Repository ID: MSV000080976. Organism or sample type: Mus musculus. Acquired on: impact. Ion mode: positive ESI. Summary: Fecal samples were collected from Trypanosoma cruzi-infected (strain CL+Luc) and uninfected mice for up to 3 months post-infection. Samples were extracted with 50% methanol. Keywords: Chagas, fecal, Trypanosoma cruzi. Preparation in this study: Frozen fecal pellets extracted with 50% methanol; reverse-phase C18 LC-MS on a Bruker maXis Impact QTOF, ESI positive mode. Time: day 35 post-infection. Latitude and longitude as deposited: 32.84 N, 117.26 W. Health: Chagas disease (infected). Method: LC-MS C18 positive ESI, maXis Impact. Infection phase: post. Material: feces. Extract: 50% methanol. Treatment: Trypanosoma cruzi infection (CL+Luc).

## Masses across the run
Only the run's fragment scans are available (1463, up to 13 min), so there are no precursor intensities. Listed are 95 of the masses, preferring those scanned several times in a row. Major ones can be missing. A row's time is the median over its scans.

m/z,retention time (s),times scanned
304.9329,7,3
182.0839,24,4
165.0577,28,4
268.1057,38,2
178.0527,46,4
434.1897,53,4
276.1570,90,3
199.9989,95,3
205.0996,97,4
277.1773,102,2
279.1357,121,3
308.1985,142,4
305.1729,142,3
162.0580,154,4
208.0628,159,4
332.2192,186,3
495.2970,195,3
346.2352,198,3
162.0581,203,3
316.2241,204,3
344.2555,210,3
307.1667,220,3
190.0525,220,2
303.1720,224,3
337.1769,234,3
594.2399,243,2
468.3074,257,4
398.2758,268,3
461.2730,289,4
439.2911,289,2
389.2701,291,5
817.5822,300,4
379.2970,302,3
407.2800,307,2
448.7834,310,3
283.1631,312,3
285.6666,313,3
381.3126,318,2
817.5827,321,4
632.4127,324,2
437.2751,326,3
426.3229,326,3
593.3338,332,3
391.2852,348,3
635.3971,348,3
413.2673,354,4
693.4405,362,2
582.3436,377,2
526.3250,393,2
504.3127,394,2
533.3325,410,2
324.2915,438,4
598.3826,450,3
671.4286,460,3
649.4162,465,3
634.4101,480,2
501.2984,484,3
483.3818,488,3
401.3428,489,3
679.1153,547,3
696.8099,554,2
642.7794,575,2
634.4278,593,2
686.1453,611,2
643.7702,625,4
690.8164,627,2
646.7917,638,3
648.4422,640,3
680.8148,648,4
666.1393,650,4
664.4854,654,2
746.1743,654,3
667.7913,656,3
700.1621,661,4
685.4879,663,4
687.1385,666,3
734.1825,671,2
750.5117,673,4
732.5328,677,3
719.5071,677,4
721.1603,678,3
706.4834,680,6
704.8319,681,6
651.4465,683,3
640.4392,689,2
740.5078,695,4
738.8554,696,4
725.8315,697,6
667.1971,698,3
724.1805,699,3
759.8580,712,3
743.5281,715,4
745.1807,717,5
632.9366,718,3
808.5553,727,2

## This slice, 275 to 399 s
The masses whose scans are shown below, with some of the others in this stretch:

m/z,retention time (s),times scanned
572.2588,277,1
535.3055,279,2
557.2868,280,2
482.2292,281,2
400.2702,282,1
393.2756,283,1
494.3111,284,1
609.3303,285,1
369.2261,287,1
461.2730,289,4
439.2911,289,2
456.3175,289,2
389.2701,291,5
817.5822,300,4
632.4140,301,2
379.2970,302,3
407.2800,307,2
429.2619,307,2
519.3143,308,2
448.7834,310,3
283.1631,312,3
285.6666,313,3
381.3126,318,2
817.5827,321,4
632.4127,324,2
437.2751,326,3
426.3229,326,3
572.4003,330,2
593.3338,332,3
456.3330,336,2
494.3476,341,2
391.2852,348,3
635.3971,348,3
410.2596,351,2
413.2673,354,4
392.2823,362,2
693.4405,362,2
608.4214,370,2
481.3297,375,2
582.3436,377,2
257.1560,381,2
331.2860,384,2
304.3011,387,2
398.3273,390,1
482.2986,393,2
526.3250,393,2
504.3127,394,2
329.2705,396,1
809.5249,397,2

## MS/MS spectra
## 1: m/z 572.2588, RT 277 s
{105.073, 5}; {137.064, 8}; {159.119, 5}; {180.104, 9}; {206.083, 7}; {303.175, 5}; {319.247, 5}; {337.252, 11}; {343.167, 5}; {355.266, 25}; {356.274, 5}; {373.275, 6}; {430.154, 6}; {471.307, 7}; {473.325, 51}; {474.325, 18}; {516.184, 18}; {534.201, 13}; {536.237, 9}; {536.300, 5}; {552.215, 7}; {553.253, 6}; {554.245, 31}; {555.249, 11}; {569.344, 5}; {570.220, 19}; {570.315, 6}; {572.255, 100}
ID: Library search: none. Formula: undetermined.

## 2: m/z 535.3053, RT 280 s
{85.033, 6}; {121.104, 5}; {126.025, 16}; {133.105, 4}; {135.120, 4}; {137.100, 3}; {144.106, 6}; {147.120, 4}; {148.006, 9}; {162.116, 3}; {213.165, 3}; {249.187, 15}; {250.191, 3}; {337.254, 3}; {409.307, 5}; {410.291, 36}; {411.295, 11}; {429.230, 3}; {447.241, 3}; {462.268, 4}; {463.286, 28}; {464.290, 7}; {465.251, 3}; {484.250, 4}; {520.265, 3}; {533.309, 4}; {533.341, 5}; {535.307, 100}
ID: Assigned ions: 249.187 C16H25O2+, 147.120 C8H19S+. Tentative composition C25H47N2O8S+. (p = 0.64).
Candidates for C25H46N2O8S [M+H]+, with the chance of each: C[N+](C)(C)CC(CC(=O)[O-])OC(=O)CCCCCCCC=CCCCCCC(=O)NCCS(=O)(=O)O (in silico), p=22%; none of these, p=78%

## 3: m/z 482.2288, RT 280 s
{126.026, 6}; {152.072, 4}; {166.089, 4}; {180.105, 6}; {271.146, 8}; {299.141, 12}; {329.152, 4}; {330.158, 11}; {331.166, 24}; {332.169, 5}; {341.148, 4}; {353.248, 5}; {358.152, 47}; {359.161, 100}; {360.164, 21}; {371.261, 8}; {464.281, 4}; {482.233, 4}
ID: Ion C26H32N3O6+, likely [M+H]+ of C26H31N3O6; structure open. (p = 0.77) Likely class: Tetrapyrroles and derivatives.

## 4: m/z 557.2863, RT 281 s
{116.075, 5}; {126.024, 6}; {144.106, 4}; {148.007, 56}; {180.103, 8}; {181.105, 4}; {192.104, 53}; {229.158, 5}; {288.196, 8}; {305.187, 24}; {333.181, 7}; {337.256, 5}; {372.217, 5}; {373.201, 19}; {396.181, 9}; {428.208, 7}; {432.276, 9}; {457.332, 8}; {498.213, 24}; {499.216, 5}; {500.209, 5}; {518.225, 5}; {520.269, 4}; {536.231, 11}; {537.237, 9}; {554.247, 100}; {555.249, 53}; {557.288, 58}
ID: Tentative composition C25H46N2NaO8S+. This ion alone may not settle the call.

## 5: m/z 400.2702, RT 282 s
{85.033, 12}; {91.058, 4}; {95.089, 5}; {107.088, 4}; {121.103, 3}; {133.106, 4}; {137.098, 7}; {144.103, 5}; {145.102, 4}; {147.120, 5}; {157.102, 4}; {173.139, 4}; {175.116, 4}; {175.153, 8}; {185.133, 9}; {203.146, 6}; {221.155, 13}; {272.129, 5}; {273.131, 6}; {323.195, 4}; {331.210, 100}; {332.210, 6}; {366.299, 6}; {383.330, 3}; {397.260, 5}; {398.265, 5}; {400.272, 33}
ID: Fragment formulas: 221.155 C14H21O2+, 203.146 C14H19O+, 185.133 C14H17+, 137.098 C9H13O+. Tentative composition C21H38NO6+.

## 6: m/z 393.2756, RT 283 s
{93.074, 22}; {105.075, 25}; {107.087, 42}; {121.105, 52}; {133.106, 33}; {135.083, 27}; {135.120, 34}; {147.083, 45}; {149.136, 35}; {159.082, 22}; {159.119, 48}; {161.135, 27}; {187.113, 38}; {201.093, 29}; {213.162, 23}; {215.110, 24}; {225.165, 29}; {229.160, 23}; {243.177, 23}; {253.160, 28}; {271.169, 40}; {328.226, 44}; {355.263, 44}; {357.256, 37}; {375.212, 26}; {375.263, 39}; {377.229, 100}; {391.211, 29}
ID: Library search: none. Formula: undetermined. Neutral losses: 2 H2O to 357.256.

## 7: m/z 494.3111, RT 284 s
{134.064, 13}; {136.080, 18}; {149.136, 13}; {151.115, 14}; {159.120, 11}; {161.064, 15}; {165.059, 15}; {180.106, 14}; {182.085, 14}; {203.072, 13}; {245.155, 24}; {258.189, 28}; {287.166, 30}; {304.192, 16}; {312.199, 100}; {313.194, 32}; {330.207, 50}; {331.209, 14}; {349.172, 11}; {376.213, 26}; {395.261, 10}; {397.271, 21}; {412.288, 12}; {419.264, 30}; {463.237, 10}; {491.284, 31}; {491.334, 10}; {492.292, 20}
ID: Tentative composition C27H44NO7+. This spectrum alone may not be enough to confirm it.

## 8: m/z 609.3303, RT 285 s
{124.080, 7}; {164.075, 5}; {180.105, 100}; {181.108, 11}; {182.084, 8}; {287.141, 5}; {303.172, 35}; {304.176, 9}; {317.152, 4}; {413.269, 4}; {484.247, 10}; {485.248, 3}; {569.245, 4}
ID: Peaks explained: 303.172 C17H23N2O3+, 180.105 C10H14NO2+. Ion C33H45N4O7+, likely [M+H]+ of C33H44N4O7; structure open. (p = 0.86) Likely class: Tetrapyrroles and derivatives.

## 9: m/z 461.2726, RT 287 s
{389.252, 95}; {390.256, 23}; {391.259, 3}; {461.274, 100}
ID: Ion C21H42NaO9+, likely [M+Na]+ of C21H42O9; structure open. (p = 0.78).
Candidates for C21H42O9 [M+Na]+, with the chance of each: CC(O)COC(C)COC(C)COC(C)COC(C)COC(C)COCCC(=O)O, p=24%; CC(O)COC(C)COC(C)COC(C)COC(C)COC(C)COC(C)C(=O)O (in silico), p=11%; none of these, p=65%

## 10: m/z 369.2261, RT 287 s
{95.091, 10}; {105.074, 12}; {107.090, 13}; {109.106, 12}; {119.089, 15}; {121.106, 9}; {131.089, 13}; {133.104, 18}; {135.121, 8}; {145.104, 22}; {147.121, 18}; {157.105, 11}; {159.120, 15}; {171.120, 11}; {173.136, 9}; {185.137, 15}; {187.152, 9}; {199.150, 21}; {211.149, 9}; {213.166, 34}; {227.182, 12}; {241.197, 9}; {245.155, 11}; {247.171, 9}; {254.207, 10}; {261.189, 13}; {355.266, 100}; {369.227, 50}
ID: Ion formula C18H34NaO6+; adduct and structure open. This ion alone may not settle the call. Some main peaks are unassigned, so the spectrum may be mixed.

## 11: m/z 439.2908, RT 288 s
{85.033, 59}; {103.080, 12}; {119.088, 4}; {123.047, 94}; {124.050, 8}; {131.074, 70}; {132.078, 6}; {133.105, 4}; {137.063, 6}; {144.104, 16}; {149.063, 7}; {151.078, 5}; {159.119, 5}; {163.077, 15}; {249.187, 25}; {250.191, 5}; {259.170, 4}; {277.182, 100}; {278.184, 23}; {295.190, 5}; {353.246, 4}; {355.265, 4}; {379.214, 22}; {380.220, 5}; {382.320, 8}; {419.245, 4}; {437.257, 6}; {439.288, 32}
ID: Comes out with scan 9, and the two masses fit one molecule, C21H42O9, as [M+Na]+ there and [M+H]+ here. That would make the ion C21H43O9+.

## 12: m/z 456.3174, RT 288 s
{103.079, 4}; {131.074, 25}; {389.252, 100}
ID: Appears at about the same time as scan 9, and together they fit one molecule, C21H42O9, as [M+Na]+ there and [M+NH4]+ here. The ion is then C21H46NO9+.

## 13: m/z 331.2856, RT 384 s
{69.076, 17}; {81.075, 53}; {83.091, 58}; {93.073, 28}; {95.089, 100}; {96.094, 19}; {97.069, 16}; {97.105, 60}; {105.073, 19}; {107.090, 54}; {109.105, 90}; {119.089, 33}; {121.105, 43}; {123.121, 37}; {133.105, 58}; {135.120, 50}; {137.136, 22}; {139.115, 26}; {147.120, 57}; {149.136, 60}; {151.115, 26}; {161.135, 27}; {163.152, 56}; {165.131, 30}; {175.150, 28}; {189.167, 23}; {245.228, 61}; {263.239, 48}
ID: Ion formula C19H39O4+; adduct and structure open. This scan alone may not settle the call. Some main peaks are unassigned, so the spectrum may be mixed.

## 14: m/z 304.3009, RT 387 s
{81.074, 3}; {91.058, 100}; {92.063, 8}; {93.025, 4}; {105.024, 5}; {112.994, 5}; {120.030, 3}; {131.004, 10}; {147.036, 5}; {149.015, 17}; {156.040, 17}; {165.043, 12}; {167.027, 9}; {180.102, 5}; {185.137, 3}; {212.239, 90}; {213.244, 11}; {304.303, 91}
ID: Ion formula C21H38N+; adduct and structure open. This scan alone may not settle the call.

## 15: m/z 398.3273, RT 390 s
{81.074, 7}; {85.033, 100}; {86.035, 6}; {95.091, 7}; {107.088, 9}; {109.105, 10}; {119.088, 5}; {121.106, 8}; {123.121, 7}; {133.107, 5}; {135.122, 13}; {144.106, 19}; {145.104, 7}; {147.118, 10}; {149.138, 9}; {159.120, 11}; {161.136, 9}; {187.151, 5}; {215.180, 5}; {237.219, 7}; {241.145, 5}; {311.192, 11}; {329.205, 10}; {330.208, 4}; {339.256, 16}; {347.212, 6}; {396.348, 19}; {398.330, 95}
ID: Assigned product ions: 339.256 C20H35O4+, 147.118 C11H15+. Ion formula C23H44NO4+; adduct and structure open. Some main peaks are unassigned, so the spectrum may be mixed.

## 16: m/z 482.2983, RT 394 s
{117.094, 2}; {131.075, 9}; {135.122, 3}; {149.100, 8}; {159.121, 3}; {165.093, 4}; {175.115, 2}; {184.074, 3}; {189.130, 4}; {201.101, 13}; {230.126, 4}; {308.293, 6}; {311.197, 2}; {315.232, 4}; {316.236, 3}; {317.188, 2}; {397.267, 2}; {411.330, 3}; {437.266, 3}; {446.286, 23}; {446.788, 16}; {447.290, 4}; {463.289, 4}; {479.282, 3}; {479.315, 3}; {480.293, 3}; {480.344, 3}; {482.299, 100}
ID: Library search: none. Formula: undetermined.

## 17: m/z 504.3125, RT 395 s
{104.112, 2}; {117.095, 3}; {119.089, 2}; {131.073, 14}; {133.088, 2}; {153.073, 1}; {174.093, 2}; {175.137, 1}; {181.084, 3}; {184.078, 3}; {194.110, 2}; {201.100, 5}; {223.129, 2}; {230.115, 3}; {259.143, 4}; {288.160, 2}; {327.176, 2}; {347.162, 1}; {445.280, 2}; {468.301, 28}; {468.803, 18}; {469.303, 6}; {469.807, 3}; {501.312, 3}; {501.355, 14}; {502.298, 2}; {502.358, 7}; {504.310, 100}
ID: Tentative composition C25H47NO7P+. Possibly formed in the source.

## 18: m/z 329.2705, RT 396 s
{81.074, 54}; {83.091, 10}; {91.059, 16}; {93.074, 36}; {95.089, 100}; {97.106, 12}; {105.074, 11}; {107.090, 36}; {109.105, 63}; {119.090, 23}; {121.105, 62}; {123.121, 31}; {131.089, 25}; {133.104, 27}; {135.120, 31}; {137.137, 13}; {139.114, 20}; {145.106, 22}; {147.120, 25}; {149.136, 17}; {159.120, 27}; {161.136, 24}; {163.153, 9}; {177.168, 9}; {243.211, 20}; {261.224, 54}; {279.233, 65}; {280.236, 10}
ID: Assigned product ions: 279.233 C18H31O2+, 261.224 C18H29O+, 243.211 C18H27+. Ion C19H37O4+, likely [M+H]+ of C19H36O4; structure open. Some main peaks are unassigned, so the spectrum may be mixed.

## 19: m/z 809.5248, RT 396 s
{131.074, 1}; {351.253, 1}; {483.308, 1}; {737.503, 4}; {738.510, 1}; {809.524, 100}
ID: Ion C39H78NaO15+, likely [M+Na]+ of C39H78O15; structure open. This ion alone may not settle the call. (p = 0.70)

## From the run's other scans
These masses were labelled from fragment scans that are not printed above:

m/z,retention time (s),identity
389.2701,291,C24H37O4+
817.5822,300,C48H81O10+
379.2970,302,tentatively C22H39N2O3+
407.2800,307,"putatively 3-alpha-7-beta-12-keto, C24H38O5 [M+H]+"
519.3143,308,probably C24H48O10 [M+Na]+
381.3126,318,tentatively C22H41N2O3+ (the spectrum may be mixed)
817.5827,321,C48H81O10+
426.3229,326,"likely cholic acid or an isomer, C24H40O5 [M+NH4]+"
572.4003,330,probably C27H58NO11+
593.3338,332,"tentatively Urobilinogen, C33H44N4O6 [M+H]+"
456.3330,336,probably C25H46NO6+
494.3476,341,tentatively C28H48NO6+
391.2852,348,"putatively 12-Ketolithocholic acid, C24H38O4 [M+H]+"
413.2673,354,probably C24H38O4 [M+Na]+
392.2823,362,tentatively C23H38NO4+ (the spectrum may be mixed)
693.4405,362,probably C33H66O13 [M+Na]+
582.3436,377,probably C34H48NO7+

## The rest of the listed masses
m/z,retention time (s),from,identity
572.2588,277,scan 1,unknown
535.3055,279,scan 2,tentatively C25H47N2O8S+
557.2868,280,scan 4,tentatively C25H46N2NaO8S+
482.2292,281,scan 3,probably C26H31N3O6 [M+H]+
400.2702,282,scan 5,tentatively C21H38NO6+
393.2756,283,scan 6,unknown
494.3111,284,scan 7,tentatively C27H44NO7+
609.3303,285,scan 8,probably C33H44N4O7 [M+H]+
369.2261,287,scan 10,probably C18H34NaO6+ (the spectrum may be mixed)
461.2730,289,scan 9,probably C21H42O9 [M+Na]+
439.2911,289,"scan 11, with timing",probably [M+H]+ of the molecule that gives 461.2730 (C21H42O9)
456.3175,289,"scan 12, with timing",probably [M+NH4]+ of the molecule that gives 461.2730 (C21H42O9)
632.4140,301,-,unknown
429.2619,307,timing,probably [M+Na]+ of the molecule that gives 407.2800 (putatively 3-alpha-7-beta-12-keto)
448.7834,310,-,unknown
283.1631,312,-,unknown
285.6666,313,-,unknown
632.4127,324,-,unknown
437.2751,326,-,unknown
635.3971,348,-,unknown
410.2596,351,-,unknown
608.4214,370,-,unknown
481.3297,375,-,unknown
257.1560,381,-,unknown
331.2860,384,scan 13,probably C19H39O4+ (the spectrum may be mixed)
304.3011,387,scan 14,probably C21H38N+
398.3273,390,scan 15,probably C23H44NO4+ (the spectrum may be mixed)
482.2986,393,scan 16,unknown
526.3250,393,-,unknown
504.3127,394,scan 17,tentatively C25H47NO7P+
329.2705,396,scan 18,probably C19H36O4 [M+H]+ (the spectrum may be mixed)
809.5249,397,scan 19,probably C39H78O15 [M+Na]+

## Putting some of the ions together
- At 289 s, 3 masses probably come from one molecule, C21H42O9: 461.2730 [M+Na]+, 439.2911 [M+H]+ and 456.3175 [M+NH4]+.
- At 307 s, 2 masses probably come from one molecule, putatively 3-alpha-7-beta-12-keto (C24H38O5): 407.2800 [M+H]+ and 429.2619 [M+Na]+.